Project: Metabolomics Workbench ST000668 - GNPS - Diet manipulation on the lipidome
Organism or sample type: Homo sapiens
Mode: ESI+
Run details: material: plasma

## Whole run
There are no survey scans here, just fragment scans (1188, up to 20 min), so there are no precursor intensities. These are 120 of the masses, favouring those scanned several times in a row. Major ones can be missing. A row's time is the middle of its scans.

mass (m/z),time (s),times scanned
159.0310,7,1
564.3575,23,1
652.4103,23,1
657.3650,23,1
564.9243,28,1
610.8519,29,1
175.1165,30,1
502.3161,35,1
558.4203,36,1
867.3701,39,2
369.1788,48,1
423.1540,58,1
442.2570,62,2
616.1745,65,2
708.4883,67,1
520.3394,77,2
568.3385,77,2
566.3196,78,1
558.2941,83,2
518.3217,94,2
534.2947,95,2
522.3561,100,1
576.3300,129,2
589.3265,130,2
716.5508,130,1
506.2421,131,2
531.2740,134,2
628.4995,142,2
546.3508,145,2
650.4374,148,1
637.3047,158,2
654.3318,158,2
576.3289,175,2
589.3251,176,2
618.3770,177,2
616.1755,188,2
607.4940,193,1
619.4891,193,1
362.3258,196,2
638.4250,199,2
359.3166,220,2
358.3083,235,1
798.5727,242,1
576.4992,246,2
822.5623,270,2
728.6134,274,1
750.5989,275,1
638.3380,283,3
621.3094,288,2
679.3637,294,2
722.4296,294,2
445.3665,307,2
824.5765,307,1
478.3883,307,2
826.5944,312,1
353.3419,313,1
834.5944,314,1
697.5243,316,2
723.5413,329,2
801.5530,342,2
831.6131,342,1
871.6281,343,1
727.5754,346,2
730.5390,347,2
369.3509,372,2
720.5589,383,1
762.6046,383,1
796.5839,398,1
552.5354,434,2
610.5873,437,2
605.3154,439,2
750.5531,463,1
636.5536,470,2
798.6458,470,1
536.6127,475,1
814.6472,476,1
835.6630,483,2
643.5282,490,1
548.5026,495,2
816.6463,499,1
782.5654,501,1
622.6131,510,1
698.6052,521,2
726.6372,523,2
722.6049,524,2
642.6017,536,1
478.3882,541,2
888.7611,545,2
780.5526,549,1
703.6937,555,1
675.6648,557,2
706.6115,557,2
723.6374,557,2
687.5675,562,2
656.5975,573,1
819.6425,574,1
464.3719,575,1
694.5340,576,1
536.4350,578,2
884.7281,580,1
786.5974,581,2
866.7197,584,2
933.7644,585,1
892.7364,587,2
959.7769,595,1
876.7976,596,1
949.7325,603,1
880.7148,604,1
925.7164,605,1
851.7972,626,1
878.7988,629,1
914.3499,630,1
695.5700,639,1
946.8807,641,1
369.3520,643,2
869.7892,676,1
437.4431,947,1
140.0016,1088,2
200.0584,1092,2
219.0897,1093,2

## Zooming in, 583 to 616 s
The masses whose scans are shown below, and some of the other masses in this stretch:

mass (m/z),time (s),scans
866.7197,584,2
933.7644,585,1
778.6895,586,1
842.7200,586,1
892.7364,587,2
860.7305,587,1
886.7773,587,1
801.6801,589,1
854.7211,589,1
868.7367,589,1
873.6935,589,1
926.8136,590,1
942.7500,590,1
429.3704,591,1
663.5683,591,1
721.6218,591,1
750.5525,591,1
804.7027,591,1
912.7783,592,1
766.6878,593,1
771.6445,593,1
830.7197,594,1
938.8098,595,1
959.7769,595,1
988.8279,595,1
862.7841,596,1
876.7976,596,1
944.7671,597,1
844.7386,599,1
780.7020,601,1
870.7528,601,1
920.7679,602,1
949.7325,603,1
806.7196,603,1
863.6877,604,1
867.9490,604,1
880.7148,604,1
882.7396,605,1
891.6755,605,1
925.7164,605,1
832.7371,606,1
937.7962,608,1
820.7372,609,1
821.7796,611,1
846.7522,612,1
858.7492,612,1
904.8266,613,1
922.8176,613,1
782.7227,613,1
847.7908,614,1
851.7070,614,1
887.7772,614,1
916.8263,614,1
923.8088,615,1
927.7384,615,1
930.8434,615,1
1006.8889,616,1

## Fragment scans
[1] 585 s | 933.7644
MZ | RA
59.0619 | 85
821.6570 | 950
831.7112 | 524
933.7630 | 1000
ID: Best ion formula, uncertain: C59H101N2O6+. This ion alone may not settle the call.
Peak assignments:
  m/z 933.7630 C59H101N2O6+ (precursor)
  m/z 821.6570 C52H87NO6+•

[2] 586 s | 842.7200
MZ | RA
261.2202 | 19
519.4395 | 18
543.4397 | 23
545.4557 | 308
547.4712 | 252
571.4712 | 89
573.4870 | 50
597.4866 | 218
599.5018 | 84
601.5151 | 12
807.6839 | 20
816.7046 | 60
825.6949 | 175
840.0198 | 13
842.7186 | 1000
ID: Level 3: TG 50:5 | C53H92O6 | [M+NH4]+. Sum composition; the individual chains are not resolved.
Peak assignments:
  m/z 842.7186 C53H96NO6+ (precursor)
  m/z 825.6949 C53H93O6+ (loss of NH3)
  m/z 816.7046 C51H94NO6+ (loss of C2H2)
  m/z 807.6839 C53H91O5+ (loss of H2O + NH3)
  m/z 601.5151 C39H69O4+
  m/z 599.5018 C39H67O4+
  m/z 597.4866 C39H65O4+
  m/z 573.4870 C37H65O4+
  m/z 571.4712 C37H63O4+
  m/z 547.4712 C35H63O4+
  m/z 545.4557 C35H61O4+
  m/z 543.4397 C35H59O4+
  m/z 519.4395 C33H59O4+
  m/z 261.2202 C18H29O+

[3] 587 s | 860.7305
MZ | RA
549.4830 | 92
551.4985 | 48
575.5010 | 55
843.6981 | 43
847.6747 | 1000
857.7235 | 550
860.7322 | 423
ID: Best ion formula, uncertain: C53H98NO7+. This ion alone may not settle the call. Much of the strong signal is not assigned to this ion.

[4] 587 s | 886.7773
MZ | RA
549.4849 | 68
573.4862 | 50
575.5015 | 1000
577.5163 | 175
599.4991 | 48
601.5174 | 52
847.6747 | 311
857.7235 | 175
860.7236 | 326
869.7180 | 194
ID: Likely formula C56H100O6 ([M+NH4]+, ion C56H104NO6+). Class: Glycerolipids.
Peak assignments:
  m/z 601.5174 C39H69O4+
  m/z 599.4991 C39H67O4+
  m/z 577.5163 C37H69O4+
  m/z 575.5015 C37H67O4+
  m/z 573.4862 C37H65O4+
  m/z 549.4849 C35H65O4+

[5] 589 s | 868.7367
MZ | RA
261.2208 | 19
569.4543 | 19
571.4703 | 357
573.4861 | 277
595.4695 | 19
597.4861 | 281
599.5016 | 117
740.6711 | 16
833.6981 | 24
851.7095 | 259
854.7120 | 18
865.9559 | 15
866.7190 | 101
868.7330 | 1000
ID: Composition C55H98NO6+; not identified further. Class: Glycerolipids.
Peak assignments:
  m/z 868.7330 C55H98NO6+ (precursor)
  m/z 851.7095 C55H95O6+ (loss of NH3)
  m/z 833.6981 C55H93O5+ (loss of H2O + NH3)
  m/z 599.5016 C39H67O4+
  m/z 597.4861 C39H65O4+
  m/z 595.4695 C39H63O4+
  m/z 573.4861 C37H65O4+
  m/z 571.4703 C37H63O4+
  m/z 569.4543 C37H61O4+
  m/z 261.2208 C18H29O+

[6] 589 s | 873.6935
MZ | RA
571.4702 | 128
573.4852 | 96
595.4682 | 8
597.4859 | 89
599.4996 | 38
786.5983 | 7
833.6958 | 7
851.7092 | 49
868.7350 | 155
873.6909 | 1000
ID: Composition C55H94NaO6+; not identified further. Class: Glycerolipids.

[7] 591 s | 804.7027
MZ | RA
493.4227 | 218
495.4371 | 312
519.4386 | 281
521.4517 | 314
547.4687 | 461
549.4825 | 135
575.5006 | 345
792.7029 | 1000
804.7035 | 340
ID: Composition C50H94NO6+; not identified further. Class: Glycerolipids.
Peak assignments:
  m/z 804.7035 C50H94NO6+ (precursor)
  m/z 575.5006 C37H67O4+
  m/z 547.4687 C35H63O4+
  m/z 519.4386 C33H59O4+
  m/z 495.4371 C31H59O4+
  m/z 493.4227 C31H57O4+

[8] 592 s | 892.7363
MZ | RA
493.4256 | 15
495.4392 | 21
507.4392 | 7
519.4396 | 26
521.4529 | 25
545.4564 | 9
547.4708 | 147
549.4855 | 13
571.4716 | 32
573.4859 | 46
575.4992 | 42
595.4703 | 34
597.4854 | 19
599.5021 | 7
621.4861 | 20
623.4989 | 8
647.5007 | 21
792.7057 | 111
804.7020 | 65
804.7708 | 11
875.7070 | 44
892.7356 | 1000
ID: Composition C57H98NO6+; not identified further. Class: Glycerolipids.
Peak assignments:
  m/z 892.7356 C57H98NO6+ (precursor)
  m/z 875.7070 C57H95O6+ (loss of NH3)
  m/z 647.5007 C43H67O4+
  m/z 623.4989 C41H67O4+
  m/z 621.4861 C41H65O4+
  m/z 599.5021 C39H67O4+
  m/z 597.4854 C39H65O4+
  m/z 595.4703 C39H63O4+
  m/z 575.4992 C37H67O4+
  m/z 573.4859 C37H65O4+
  m/z 571.4716 C37H63O4+
  m/z 549.4855 C35H65O4+
  m/z 547.4708 C35H63O4+
  m/z 545.4564 C35H61O4+
  m/z 521.4529 C33H61O4+
  m/z 519.4396 C33H59O4+
  m/z 507.4392 C32H59O4+
  m/z 495.4392 C31H59O4+
  m/z 493.4256 C31H57O4+

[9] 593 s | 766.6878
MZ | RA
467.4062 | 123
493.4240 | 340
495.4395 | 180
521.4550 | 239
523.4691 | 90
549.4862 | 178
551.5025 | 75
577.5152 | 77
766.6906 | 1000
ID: Lipid: TG 44:1 (C47H88O6, [M+NH4]+). Only the total of carbons and double bonds is known.
Peak assignments:
  m/z 766.6906 C47H92NO6+ (precursor)
  m/z 577.5152 C37H69O4+
  m/z 551.5025 C35H67O4+
  m/z 549.4862 C35H65O4+
  m/z 523.4691 C33H63O4+
  m/z 521.4550 C33H61O4+
  m/z 495.4395 C31H59O4+
  m/z 493.4240 C31H57O4+
  m/z 467.4062 C29H55O4+

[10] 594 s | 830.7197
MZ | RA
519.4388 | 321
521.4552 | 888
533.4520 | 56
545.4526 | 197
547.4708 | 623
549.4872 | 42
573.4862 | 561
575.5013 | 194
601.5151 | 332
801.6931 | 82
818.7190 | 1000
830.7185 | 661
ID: Composition C52H96NO6+; not identified further. Class: Glycerolipids.
Peak assignments:
  m/z 830.7185 C52H96NO6+ (precursor)
  m/z 801.6931 C51H93O6+ (loss of CH3N)
  m/z 601.5151 C39H69O4+
  m/z 575.5013 C37H67O4+
  m/z 573.4862 C37H65O4+
  m/z 549.4872 C35H65O4+
  m/z 547.4708 C35H63O4+
  m/z 545.4526 C35H61O4+
  m/z 533.4520 C34H61O4+
  m/z 521.4552 C33H61O4+
  m/z 519.4388 C33H59O4+

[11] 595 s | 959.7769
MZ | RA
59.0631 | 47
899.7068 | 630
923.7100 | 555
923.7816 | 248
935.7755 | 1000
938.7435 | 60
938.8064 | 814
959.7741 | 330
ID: Best ion formula, uncertain: C61H103N2O6+. This ion alone may not settle the call.

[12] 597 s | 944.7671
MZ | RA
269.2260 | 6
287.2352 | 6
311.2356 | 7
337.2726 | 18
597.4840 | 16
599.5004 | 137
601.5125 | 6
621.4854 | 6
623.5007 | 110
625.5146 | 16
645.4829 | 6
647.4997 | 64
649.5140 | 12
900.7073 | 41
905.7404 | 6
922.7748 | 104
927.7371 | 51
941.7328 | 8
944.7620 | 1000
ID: Composition C61H102NO6+; not identified further. Class: Glycerolipids.
Peak assignments:
  m/z 944.7620 C61H102NO6+ (precursor)
  m/z 927.7371 C61H99O6+ (loss of NH3)
  m/z 900.7073 C58H94NO6+ (loss of C3H8)
  m/z 649.5140 C43H69O4+
  m/z 647.4997 C43H67O4+
  m/z 645.4829 C43H65O4+
  m/z 625.5146 C41H69O4+
  m/z 623.5007 C41H67O4+
  m/z 621.4854 C41H65O4+
  m/z 599.5004 C39H67O4+
  m/z 597.4840 C39H65O4+
  m/z 337.2726 C21H37O3+
  m/z 311.2356 C22H31O+
  m/z 287.2352 C20H31O+
  m/z 269.2260 C20H29+

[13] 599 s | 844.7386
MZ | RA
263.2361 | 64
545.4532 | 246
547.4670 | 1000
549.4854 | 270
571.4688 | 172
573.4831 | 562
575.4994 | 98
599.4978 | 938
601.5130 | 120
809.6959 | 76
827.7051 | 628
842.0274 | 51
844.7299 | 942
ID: triacylglycerol; TG 50:4; C53H94O6; [M+NH4]+.
Peak assignments:
  m/z 844.7299 C53H98NO6+ (precursor)
  m/z 827.7051 C53H95O6+ (loss of NH3)
  m/z 809.6959 C53H93O5+ (loss of H2O + NH3)
  m/z 575.4994 C37H67O4+
  m/z 573.4831 C37H65O4+
  m/z 571.4688 C37H63O4+
  m/z 549.4854 C35H65O4+
  m/z 545.4532 C35H61O4+
  m/z 263.2361 C18H31O+

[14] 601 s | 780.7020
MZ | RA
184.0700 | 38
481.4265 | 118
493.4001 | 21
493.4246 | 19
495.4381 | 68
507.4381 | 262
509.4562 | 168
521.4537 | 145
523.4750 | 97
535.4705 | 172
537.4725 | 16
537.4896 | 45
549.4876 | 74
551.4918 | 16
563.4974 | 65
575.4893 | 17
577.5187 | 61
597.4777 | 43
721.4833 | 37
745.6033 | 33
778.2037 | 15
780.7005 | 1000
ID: Lipid: TG 45:1 (C48H90O6, [M+NH4]+).
Peak assignments:
  m/z 780.7005 C48H94NO6+ (precursor)
  m/z 577.5187 C37H69O4+
  m/z 549.4876 C35H65O4+
  m/z 537.4896 C34H65O4+
  m/z 535.4705 C34H63O4+
  m/z 523.4750 C33H63O4+
  m/z 521.4537 C33H61O4+
  m/z 509.4562 C32H61O4+
  m/z 507.4381 C32H59O4+
  m/z 495.4381 C31H59O4+
  m/z 493.4246 C31H57O4+
  m/z 481.4265 C30H57O4+

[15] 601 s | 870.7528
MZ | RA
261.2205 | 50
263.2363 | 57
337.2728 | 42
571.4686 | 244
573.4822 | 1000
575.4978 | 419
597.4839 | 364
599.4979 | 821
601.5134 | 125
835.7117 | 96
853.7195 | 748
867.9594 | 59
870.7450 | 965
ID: The ion is best explained as C55H100NO6+.
Peak assignments:
  m/z 870.7450 C55H100NO6+ (precursor)
  m/z 835.7117 C55H95O5+ (loss of H2O + NH3)
  m/z 597.4839 C39H65O4+
  m/z 571.4686 C37H63O4+
  m/z 337.2728 C21H37O3+
  m/z 263.2363 C18H31O+
  m/z 261.2205 C18H29O+

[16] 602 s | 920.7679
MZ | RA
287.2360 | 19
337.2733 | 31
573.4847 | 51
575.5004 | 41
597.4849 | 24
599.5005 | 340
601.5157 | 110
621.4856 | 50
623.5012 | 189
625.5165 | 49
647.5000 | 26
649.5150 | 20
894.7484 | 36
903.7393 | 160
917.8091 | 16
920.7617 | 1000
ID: [M+NH4]+ of TG 56:8, C59H98O6 (rule-based lipid annotation). Sum composition; the individual chains are not resolved.
Peak assignments:
  m/z 920.7617 C59H102NO6+ (precursor)
  m/z 903.7393 C59H99O6+ (loss of NH3)
  m/z 894.7484 C57H100NO6+ (loss of C2H2)
  m/z 649.5150 C43H69O4+
  m/z 647.5000 C43H67O4+
  m/z 625.5165 C41H69O4+
  m/z 623.5012 C41H67O4+
  m/z 621.4856 C41H65O4+
  m/z 601.5157 C39H69O4+
  m/z 599.5005 C39H67O4+
  m/z 597.4849 C39H65O4+
  m/z 575.5004 C37H67O4+
  m/z 573.4847 C37H65O4+
  m/z 337.2733 C21H37O3+
  m/z 287.2360 C20H31O+

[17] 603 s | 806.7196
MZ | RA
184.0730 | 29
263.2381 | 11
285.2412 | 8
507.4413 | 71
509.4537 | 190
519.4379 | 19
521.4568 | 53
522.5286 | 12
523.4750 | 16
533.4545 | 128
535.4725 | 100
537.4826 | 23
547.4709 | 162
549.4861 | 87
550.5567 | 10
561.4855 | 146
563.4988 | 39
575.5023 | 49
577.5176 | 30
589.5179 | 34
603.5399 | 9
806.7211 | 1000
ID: Level 3: TG 47:2 | C50H92O6 | [M+NH4]+.
Peak assignments:
  m/z 806.7211 C50H96NO6+ (precursor)
  m/z 589.5179 C38H69O4+
  m/z 577.5176 C37H69O4+
  m/z 575.5023 C37H67O4+
  m/z 563.4988 C36H67O4+
  m/z 561.4855 C36H65O4+
  m/z 550.5567 C36H72NO2+
  m/z 549.4861 C35H65O4+
  m/z 547.4709 C35H63O4+
  m/z 535.4725 C34H63O4+
  m/z 533.4545 C34H61O4+
  m/z 523.4750 C33H63O4+
  m/z 521.4568 C33H61O4+
  m/z 519.4379 C33H59O4+
  m/z 509.4537 C32H61O4+
  m/z 507.4413 C32H59O4+
  m/z 285.2412 C17H33O3+
  m/z 263.2381 C18H31O+

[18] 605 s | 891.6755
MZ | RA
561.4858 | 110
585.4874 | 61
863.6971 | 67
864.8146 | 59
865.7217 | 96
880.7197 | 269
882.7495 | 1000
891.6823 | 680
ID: Best ion formula, uncertain: C55H96KO6+. This ion alone may not settle the call. Much of the strong signal is not assigned to this ion.

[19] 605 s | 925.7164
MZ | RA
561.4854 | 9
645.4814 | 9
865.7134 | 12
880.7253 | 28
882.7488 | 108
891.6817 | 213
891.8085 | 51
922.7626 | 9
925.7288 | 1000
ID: Comes out with scan 16, and together they fit one molecule, C59H98O6, as [M+NH4]+ there and [M+Na]+ here. That would make the ion C59H98NaO6+.
Peak assignments:
  m/z 925.7288 C59H98NaO6+ (precursor)
  m/z 880.7253 C58H97NaO4+•
  m/z 645.4814 C41H66NaO4+

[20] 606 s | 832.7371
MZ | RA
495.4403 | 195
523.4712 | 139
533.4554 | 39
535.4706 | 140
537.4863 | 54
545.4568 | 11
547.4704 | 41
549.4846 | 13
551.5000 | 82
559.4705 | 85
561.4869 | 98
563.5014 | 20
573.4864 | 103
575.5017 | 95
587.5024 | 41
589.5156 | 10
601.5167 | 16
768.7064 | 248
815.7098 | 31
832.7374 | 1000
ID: Composition C52H98NO6+; not identified further. Class: Glycerolipids.
Peak assignments:
  m/z 832.7374 C52H98NO6+ (precursor)
  m/z 815.7098 C52H95O6+ (loss of NH3)
  m/z 768.7064 C47H94NO6+ (loss of C5H4)
  m/z 601.5167 C39H69O4+
  m/z 589.5156 C38H69O4+
  m/z 587.5024 C38H67O4+
  m/z 575.5017 C37H67O4+
  m/z 573.4864 C37H65O4+
  m/z 563.5014 C36H67O4+
  m/z 561.4869 C36H65O4+
  m/z 559.4705 C36H63O4+
  m/z 551.5000 C35H67O4+
  m/z 549.4846 C35H65O4+
  m/z 547.4704 C35H63O4+
  m/z 545.4568 C35H61O4+
  m/z 537.4863 C34H65O4+
  m/z 535.4706 C34H63O4+
  m/z 533.4554 C34H61O4+
  m/z 523.4712 C33H63O4+
  m/z 495.4403 C31H59O4+

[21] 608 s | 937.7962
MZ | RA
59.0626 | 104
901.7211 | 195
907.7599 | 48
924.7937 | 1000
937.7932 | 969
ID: Composition C59H105N2O6+; not identified further. This ion alone may not settle the call.
Peak assignments:
  m/z 937.7932 C59H105N2O6+ (precursor)
  m/z 924.7937 C58H104N2O6+•

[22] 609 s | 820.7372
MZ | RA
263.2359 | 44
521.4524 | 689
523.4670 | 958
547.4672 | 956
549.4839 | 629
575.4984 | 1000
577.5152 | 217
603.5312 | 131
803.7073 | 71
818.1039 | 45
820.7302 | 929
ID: triacylglycerol; TG 48:2; C51H94O6; [M+NH4]+.
Peak assignments:
  m/z 820.7302 C51H98NO6+ (precursor)
  m/z 803.7073 C51H95O6+ (loss of NH3)
  m/z 603.5312 C39H71O4+
  m/z 577.5152 C37H69O4+
  m/z 575.4984 C37H67O4+
  m/z 549.4839 C35H65O4+
  m/z 547.4672 C35H63O4+
  m/z 521.4524 C33H61O4+
  m/z 263.2359 C18H31O+

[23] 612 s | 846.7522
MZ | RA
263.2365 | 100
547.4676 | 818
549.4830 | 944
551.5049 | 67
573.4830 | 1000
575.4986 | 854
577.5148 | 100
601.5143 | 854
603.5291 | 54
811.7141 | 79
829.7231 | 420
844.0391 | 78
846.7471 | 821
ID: Level 3: TG 50:3 | C53H96O6 | [M+NH4]+.
Peak assignments:
  m/z 846.7471 C53H100NO6+ (precursor)
  m/z 829.7231 C53H97O6+ (loss of NH3)
  m/z 811.7141 C53H95O5+ (loss of H2O + NH3)
  m/z 601.5143 C39H69O4+
  m/z 577.5148 C37H69O4+
  m/z 575.4986 C37H67O4+
  m/z 573.4830 C37H65O4+
  m/z 551.5049 C35H67O4+
  m/z 549.4830 C35H65O4+
  m/z 547.4676 C35H63O4+
  m/z 263.2365 C18H31O+

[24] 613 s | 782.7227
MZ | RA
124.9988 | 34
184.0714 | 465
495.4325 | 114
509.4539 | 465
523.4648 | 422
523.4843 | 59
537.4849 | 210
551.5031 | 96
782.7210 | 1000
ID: triacylglycerol; TG 45:0; C48H92O6; [M+NH4]+.
Peak assignments:
  m/z 782.7210 C48H96NO6+ (precursor)
  m/z 551.5031 C35H67O4+
  m/z 537.4849 C34H65O4+
  m/z 509.4539 C32H61O4+

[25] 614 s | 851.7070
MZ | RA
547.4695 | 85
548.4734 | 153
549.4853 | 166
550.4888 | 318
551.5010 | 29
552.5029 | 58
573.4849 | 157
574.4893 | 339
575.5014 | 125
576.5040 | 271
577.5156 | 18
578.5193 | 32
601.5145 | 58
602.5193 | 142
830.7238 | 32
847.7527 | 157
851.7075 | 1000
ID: Appears at about the same time as scan 23, and together they fit one molecule, C53H96O6, as [M+NH4]+ there and [M+Na]+ here. The ion is then C53H96NaO6+.

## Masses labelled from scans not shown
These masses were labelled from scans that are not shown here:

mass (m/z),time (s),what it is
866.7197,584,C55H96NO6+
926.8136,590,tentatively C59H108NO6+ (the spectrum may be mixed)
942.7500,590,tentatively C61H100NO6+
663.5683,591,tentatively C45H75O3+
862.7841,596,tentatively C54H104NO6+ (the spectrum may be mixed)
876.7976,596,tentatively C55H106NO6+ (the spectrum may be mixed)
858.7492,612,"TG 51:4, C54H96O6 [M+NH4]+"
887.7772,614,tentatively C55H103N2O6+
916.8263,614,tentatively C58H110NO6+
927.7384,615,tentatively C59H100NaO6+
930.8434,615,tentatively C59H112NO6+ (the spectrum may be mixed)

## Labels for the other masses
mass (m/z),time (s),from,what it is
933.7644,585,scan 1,tentatively C59H101N2O6+
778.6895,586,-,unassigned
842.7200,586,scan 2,"TG 50:5, C53H92O6 [M+NH4]+"
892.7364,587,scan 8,C57H98NO6+
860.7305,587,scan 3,tentatively C53H98NO7+ (the spectrum may be mixed)
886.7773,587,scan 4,probably C56H100O6 [M+NH4]+
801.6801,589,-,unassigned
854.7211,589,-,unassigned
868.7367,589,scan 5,C55H98NO6+
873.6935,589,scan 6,C55H94NaO6+
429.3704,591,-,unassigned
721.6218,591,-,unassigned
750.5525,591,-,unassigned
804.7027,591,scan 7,C50H94NO6+
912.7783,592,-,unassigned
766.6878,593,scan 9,"TG 44:1, C47H88O6 [M+NH4]+"
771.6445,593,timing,probably [M+Na]+ of the molecule that gives 766.6878 (TG 44:1)
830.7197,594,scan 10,C52H96NO6+
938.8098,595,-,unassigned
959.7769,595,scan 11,tentatively C61H103N2O6+
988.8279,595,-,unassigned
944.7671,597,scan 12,C61H102NO6+
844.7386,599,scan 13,"TG 50:4, C53H94O6 [M+NH4]+"
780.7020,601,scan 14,"TG 45:1, C48H90O6 [M+NH4]+"
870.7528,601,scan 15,C55H100NO6+
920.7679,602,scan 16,"TG 56:8, C59H98O6 [M+NH4]+"
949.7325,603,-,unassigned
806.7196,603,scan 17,"TG 47:2, C50H92O6 [M+NH4]+"
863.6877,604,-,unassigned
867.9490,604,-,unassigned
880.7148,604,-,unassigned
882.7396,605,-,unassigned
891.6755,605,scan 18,tentatively C55H96KO6+ (the spectrum may be mixed)
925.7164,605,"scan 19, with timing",probably [M+Na]+ of the molecule that gives 920.7679 (TG 56:8)
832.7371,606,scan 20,C52H98NO6+
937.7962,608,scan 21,probably C59H105N2O6+
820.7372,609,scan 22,"TG 48:2, C51H94O6 [M+NH4]+"
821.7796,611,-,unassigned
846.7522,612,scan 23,"TG 50:3, C53H96O6 [M+NH4]+"
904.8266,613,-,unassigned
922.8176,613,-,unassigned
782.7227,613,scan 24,"TG 45:0, C48H92O6 [M+NH4]+"
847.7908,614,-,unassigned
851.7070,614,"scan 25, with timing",probably [M+Na]+ of the molecule that gives 846.7522 (TG 50:3)
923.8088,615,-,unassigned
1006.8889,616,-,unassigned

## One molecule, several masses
- At 593 s, 2 masses probably come from one molecule, TG 44:1 (C47H88O6): 766.6878 [M+NH4]+ and 771.6445 [M+Na]+.
- At 602 s, 2 masses probably come from one molecule, TG 56:8 (C59H98O6): 920.7679 [M+NH4]+ and 925.7164 [M+Na]+.
- At 612 s, 2 masses probably come from one molecule, TG 50:3 (C53H96O6): 846.7522 [M+NH4]+ and 851.7070 [M+Na]+.